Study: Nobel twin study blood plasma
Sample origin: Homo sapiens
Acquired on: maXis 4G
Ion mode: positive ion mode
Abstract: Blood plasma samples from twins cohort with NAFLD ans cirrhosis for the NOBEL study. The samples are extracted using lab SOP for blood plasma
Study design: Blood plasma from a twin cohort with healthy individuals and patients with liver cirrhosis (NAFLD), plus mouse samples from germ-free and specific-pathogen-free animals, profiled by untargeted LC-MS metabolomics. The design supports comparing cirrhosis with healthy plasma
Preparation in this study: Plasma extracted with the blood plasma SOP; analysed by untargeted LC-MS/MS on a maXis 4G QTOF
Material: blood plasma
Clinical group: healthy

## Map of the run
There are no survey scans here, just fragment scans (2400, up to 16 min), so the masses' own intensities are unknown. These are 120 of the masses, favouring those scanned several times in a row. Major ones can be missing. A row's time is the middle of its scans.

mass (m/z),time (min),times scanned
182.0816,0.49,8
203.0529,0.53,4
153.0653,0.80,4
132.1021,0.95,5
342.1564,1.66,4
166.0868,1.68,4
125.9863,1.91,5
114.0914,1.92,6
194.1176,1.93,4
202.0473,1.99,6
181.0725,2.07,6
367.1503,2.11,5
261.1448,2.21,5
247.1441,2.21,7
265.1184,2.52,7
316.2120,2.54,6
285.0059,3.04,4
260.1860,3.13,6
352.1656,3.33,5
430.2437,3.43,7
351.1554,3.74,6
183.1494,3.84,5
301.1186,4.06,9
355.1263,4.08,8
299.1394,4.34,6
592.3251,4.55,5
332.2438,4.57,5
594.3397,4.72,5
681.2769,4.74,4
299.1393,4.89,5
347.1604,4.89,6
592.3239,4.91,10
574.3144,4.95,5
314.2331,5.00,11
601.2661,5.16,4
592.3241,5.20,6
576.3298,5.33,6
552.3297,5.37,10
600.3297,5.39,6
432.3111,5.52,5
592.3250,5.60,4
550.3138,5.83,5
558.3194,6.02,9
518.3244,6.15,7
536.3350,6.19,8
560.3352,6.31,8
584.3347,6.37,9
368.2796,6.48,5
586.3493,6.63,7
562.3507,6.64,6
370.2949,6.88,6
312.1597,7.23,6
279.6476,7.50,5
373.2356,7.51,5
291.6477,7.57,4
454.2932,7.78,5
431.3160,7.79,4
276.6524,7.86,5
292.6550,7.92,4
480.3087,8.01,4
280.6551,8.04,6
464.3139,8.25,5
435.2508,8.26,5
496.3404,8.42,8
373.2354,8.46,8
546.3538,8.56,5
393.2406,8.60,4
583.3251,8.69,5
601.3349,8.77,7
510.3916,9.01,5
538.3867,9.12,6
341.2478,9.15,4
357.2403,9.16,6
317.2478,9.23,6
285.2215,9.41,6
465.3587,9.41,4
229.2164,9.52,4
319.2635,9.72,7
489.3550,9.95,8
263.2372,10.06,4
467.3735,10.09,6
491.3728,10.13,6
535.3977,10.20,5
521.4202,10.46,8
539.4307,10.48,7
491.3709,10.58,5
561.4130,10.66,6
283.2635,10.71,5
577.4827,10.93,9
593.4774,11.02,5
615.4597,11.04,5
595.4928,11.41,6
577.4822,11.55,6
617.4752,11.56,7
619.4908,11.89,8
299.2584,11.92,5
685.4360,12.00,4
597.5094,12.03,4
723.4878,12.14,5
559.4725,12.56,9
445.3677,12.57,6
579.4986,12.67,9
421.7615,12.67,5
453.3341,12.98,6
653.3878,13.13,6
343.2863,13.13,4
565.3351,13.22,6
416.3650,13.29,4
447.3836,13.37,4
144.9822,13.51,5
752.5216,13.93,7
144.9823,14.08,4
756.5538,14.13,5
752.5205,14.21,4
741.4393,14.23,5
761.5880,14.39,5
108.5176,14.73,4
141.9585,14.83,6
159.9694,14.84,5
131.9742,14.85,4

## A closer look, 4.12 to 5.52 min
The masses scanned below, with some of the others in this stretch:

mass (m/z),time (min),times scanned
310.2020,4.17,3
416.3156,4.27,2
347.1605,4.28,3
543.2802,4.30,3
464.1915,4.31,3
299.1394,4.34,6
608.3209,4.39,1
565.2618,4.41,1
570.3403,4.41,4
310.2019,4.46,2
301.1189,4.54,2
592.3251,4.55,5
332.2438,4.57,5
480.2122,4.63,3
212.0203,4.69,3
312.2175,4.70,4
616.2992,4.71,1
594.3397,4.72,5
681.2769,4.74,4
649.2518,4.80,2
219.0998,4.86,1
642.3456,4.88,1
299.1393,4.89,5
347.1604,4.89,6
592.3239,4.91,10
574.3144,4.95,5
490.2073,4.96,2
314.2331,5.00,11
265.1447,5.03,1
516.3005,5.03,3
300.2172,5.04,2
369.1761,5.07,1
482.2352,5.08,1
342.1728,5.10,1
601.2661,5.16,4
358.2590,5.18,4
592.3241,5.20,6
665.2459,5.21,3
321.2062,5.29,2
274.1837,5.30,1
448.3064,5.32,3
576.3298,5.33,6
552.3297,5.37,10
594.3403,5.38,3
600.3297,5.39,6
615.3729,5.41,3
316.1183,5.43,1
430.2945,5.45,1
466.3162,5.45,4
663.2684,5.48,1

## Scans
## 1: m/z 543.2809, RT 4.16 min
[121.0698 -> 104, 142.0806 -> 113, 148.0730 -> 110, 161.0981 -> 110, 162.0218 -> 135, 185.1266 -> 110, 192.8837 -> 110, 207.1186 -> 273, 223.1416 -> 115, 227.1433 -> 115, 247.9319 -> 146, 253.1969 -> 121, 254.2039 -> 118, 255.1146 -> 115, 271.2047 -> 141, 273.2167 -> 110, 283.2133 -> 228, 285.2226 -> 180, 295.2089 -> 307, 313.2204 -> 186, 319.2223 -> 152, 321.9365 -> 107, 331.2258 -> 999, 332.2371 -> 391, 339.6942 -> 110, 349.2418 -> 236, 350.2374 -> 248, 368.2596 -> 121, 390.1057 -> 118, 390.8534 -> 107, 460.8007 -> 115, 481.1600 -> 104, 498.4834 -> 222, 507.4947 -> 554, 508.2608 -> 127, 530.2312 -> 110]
Tentative composition C27H43O11+. This scan alone may not settle the call.

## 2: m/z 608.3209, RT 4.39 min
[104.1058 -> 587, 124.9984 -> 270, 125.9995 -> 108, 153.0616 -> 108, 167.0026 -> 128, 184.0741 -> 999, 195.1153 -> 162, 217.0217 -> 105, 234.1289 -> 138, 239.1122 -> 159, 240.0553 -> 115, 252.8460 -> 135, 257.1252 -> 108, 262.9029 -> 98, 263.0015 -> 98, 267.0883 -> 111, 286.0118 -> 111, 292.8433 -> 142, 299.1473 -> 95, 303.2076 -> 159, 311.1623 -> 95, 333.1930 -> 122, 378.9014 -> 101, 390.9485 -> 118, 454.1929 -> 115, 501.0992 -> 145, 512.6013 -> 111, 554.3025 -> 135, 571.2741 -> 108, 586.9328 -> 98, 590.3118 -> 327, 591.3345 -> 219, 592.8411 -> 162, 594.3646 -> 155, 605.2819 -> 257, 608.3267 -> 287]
Tentative composition C28H51NO11P+. This scan alone may not settle the call.

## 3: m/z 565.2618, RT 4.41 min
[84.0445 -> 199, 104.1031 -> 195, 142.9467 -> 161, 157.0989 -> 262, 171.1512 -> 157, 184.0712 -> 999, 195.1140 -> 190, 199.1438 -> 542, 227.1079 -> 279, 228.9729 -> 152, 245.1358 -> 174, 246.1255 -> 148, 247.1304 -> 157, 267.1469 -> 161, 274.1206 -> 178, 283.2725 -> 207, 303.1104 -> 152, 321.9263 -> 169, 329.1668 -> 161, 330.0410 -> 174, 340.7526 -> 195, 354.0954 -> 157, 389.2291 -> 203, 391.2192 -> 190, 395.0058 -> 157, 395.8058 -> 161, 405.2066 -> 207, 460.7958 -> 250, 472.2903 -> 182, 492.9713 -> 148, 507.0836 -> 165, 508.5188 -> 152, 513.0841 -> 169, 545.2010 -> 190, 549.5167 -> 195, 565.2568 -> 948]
Losses from the precursor: C6H8O6 to 389.2291. Low-mass fragments fit 84.0445 C4H6NO+.

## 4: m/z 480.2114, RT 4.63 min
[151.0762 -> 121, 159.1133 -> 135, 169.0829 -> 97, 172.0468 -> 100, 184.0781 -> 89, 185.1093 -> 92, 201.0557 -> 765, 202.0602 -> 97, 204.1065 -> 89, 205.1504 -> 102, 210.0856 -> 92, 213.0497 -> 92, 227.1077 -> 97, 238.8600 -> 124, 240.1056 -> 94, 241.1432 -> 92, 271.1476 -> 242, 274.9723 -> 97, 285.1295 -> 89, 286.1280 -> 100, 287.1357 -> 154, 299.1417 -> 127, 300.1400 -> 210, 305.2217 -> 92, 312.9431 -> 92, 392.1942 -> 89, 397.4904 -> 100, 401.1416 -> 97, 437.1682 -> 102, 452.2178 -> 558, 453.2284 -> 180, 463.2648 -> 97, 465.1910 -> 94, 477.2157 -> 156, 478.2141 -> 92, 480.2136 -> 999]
Tentative composition C26H30N3O6+. This scan alone may not settle the call. (p = 0.70).
Peak formulas, by exact mass: m/z 480.2136 C26H30N3O6+ precursor | m/z 465.1910 C25H27N3O6+• | m/z 452.2178 C25H30N3O5+ (CO lost) | m/z 299.1417 C20H17N3+• | m/z 287.1357 C13H21NO6+• | m/z 286.1280 C13H20NO6+ | m/z 271.1476 C21H19+ | m/z 241.1432 C13H21O4+ | m/z 227.1077 C15H15O2+ | m/z 201.0557 C12H9O3+ | m/z 169.0829 C4H13N2O5+ | m/z 159.1133 C7H15N2O2+ | m/z 151.0762 C9H11O2+

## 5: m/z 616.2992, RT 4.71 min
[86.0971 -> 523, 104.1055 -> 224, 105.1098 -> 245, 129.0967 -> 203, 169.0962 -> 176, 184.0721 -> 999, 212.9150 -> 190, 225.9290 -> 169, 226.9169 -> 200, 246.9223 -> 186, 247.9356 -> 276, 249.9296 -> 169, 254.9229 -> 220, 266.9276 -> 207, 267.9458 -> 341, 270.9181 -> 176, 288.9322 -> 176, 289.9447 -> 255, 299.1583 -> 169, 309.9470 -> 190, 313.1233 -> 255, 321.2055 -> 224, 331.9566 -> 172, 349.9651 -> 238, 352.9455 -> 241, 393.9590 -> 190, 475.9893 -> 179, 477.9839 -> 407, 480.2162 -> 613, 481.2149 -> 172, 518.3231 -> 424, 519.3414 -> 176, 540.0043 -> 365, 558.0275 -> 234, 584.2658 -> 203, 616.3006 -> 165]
Losses from the precursor: H3PO4 to 518.3231.

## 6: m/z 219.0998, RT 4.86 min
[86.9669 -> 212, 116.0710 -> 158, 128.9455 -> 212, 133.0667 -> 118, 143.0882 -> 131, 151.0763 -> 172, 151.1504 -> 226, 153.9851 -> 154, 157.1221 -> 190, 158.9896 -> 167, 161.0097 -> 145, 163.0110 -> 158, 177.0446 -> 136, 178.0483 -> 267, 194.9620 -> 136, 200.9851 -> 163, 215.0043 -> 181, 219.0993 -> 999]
Tentative composition C11H16NaO3+. Another ion of the same compound would help confirm this. Much of the strong signal is not assigned to this ion.

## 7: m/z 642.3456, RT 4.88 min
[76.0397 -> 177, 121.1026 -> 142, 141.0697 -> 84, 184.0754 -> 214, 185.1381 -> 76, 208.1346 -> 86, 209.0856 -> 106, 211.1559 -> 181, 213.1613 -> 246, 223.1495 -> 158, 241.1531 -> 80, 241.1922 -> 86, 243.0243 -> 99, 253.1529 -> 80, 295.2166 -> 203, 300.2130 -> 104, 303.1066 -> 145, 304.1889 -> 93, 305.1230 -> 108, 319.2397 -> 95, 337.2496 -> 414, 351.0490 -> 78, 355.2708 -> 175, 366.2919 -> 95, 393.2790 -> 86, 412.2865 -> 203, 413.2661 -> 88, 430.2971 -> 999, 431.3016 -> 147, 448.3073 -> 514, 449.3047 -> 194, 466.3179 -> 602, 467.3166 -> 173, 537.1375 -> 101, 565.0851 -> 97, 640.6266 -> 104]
Tentative composition C30H53NNaO12+.

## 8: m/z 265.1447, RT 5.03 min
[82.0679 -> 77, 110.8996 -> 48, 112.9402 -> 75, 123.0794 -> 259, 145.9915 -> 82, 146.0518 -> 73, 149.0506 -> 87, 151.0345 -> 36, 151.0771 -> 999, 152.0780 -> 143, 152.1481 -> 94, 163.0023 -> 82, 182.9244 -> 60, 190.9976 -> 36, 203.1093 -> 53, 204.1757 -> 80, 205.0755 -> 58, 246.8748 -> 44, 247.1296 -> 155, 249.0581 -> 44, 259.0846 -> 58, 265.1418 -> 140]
Tentative composition C15H21O4+. This scan alone may not settle the call. Much of the strong signal is not assigned to this ion.

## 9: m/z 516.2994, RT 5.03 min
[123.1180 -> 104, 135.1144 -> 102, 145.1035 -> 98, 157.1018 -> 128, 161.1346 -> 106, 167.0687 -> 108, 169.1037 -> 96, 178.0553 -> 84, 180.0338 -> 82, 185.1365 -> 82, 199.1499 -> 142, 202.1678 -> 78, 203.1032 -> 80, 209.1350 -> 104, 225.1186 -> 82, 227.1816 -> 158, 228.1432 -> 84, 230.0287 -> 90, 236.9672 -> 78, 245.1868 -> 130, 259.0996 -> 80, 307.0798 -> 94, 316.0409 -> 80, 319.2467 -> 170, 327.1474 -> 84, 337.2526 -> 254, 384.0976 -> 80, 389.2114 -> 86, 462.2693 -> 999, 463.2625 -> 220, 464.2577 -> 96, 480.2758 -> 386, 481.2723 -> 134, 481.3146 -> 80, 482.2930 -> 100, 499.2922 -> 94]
The ion is C26H46NO7S+.

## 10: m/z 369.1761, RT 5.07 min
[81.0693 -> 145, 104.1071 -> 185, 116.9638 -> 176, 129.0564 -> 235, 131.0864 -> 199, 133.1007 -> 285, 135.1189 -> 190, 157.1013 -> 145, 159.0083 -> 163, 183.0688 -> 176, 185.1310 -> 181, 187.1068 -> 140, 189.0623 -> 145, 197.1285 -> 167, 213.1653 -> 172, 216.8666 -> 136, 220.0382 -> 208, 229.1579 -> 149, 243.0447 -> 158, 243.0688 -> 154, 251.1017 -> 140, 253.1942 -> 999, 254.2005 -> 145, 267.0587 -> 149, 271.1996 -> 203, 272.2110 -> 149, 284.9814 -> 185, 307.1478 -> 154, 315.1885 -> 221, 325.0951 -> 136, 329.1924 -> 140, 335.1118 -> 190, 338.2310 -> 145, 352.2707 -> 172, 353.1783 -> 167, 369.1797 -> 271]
Losses from the precursor: H3PO4 to 271.1996. Low-mass fragments fit 157.1013 C12H13+, 104.1071 C5H14NO+.

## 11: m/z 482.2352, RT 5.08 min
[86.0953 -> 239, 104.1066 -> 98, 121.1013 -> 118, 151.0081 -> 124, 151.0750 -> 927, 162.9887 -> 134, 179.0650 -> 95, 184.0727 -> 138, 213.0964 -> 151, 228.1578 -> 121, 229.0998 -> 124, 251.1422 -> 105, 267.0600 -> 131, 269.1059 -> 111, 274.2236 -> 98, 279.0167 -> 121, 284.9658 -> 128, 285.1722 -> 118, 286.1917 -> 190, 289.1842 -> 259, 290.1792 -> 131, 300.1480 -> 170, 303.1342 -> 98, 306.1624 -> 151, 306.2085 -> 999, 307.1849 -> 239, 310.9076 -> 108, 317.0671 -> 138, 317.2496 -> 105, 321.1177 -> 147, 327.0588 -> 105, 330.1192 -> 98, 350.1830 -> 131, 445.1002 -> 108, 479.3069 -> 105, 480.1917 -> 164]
Low-mass fragments fit 121.1013 C9H13+, 104.1066 C5H14NO+.

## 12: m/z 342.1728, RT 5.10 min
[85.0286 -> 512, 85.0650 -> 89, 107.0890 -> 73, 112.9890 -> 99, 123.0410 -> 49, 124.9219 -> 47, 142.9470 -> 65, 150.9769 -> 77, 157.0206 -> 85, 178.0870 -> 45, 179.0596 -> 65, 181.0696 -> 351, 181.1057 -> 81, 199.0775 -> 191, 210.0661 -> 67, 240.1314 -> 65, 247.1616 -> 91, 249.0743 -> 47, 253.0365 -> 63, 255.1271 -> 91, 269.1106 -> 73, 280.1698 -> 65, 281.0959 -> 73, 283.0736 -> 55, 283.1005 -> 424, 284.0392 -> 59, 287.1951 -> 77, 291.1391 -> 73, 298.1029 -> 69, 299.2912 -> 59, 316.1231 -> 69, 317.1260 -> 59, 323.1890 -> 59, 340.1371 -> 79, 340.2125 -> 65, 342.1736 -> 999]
Losses from the precursor: C3H9N to 283.1005. Low-mass fragments fit 85.0650 C5H9O+, 85.0286 C4H5O2+.

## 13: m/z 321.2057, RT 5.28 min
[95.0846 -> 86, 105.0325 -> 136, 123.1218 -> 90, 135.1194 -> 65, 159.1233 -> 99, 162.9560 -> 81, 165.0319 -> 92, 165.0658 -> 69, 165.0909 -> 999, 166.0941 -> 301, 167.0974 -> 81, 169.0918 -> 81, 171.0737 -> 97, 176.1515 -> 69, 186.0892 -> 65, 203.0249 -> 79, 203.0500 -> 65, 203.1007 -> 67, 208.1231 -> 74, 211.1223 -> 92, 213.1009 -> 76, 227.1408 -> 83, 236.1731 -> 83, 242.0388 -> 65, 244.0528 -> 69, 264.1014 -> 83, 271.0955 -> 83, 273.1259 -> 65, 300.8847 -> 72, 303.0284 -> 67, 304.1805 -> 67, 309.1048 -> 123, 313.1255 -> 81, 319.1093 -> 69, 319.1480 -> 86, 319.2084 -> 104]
Likely 5'-Carboxy-alpha-chromanol, Cc1c(C)c2c(c(C)c1O)CCC(C)(CCCC(C)C(=O)O)O2 (C19H28O4, [M+H]+). (p = 0.79).
Structure candidates for C19H28O4 [M+H]+, most likely first: 79% 5'-Carboxy-alpha-chromanol, Cc1c(C)c2c(c(C)c1O)CCC(C)(CCCC(C)C(=O)O)O2 | 21% something else
Peak formulas, by exact mass: m/z 165.0909 C10H13O2+ | m/z 95.0846 C7H11+

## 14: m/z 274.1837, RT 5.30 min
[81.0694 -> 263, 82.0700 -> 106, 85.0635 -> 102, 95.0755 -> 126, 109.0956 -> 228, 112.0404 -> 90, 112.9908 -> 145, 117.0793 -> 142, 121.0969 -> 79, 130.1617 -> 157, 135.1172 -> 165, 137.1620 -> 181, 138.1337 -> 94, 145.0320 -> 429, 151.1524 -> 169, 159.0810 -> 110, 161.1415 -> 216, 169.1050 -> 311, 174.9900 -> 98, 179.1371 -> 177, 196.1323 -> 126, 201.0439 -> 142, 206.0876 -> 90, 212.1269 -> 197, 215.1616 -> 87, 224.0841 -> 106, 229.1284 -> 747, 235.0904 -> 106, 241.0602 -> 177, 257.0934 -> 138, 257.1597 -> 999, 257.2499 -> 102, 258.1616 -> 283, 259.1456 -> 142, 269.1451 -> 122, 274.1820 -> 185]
Tentative composition C14H28NO2S+. This scan alone may not settle the call. Much of the strong signal is not assigned to this ion.

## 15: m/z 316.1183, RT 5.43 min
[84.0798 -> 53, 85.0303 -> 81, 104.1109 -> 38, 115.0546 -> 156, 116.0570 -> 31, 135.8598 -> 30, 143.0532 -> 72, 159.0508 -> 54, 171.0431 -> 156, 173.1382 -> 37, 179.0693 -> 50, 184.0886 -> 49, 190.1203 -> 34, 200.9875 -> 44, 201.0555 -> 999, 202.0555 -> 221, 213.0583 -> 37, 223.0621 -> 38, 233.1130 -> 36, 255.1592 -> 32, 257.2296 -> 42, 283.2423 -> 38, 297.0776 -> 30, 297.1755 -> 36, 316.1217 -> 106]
The ion is C17H18NO5+. This scan alone may not settle the call. (p = 0.94).
Peak formulas, by exact mass: m/z 316.1217 C17H18NO5+ precursor | m/z 201.0555 C12H9O3+ | m/z 115.0546 C9H7+ | m/z 84.0798 C5H10N+

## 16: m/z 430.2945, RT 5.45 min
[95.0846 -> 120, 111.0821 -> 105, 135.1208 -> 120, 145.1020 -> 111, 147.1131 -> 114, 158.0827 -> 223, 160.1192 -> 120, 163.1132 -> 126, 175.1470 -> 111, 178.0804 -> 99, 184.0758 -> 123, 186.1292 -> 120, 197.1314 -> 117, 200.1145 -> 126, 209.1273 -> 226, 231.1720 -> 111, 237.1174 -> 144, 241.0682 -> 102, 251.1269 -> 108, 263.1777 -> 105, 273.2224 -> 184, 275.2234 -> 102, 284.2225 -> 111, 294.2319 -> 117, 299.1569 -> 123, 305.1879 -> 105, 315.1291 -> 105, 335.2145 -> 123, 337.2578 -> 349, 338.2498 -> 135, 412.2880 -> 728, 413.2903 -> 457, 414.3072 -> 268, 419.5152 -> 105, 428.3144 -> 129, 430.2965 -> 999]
The ion is C26H40NO4+. This scan alone may not settle the call.

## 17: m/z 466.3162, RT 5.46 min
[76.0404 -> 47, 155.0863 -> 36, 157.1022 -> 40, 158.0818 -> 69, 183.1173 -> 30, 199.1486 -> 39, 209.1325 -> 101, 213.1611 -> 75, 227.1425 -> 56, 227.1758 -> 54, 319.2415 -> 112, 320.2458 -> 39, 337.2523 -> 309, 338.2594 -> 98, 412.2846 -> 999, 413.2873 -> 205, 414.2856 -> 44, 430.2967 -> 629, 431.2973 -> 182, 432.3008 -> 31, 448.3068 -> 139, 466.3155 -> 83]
C26H43NO6, seen as [M+H]+. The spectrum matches glycocholic acid, CC(CCC(=O)NCC(=O)O)C1CCC2C3C(O)CC4CC(O)CCC4(C)C3CC(O)C12C (MSI level 2). Belongs to Lipids and lipid-like molecules > Steroids and steroid derivatives.
Peak formulas, by exact mass: m/z 466.3155 C26H44NO6+ precursor | m/z 448.3068 C26H42NO5+ (H2O lost) | m/z 430.2967 C26H40NO4+ (2 H2O lost) | m/z 412.2846 C26H38NO3+ (3 H2O lost) | m/z 337.2523 C24H33O+ | m/z 319.2415 C24H31+ | m/z 227.1425 C16H19O+ | m/z 209.1325 C16H17+ | m/z 199.1486 C15H19+ | m/z 183.1173 C14H15+ | m/z 158.0818 C7H12NO3+ from *C(C)CCC(=O)NCC(=O)O | m/z 157.1022 C12H13+

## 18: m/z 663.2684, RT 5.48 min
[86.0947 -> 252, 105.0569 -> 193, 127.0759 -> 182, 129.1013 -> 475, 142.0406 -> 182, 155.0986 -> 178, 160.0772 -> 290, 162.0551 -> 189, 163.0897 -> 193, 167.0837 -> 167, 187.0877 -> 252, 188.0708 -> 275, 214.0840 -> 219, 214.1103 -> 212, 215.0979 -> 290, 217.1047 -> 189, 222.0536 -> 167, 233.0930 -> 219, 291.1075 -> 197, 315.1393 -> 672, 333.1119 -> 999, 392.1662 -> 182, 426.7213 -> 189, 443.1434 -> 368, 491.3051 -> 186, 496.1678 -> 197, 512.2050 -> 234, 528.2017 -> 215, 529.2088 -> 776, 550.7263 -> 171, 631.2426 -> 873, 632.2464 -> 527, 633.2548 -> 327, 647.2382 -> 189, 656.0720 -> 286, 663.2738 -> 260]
Losses from the precursor: CH4O to 631.2426. Low-mass fragments fit 127.0759 C7H11O2+.

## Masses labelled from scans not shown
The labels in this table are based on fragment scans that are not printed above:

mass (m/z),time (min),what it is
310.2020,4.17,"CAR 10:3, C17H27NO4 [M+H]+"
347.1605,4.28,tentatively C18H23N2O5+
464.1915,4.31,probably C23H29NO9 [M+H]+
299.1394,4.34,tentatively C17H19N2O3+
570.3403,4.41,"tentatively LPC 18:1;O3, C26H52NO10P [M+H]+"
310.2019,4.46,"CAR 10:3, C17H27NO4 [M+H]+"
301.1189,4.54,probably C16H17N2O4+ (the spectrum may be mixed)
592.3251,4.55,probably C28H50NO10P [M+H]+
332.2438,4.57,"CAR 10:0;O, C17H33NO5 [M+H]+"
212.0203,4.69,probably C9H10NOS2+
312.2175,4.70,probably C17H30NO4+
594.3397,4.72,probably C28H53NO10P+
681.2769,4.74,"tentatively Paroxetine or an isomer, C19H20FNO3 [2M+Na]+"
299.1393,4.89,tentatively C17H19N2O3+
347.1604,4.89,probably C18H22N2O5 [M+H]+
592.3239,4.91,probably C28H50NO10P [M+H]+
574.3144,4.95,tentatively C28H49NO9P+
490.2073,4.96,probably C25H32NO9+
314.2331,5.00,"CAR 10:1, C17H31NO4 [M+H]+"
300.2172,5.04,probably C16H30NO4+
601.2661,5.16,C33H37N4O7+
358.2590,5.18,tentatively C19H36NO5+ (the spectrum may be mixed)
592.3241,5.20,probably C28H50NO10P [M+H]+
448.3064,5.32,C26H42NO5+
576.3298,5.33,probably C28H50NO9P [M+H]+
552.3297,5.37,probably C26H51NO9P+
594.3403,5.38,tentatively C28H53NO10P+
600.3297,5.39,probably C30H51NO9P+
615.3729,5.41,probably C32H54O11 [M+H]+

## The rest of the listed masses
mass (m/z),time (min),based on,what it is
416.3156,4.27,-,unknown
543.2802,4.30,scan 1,tentatively C27H43O11+
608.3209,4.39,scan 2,tentatively C28H51NO11P+
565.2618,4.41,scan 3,unknown
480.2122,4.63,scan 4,tentatively C26H30N3O6+
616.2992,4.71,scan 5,unknown
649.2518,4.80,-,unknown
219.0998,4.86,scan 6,tentatively C11H16NaO3+ (the spectrum may be mixed)
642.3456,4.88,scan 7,tentatively C30H53NNaO12+
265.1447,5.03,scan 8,tentatively C15H21O4+ (the spectrum may be mixed)
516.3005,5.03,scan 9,probably C26H46NO7S+
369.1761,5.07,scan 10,unknown
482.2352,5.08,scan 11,unknown
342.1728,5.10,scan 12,unknown
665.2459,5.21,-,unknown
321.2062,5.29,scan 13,"likely 5'-Carboxy-alpha-chromanol, C19H28O4 [M+H]+"
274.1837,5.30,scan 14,tentatively C14H28NO2S+ (the spectrum may be mixed)
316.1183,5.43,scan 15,probably C17H18NO5+
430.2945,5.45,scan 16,probably C26H40NO4+
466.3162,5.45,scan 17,"putatively glycocholic acid, C26H43NO6 [M+H]+"
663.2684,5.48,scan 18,unknown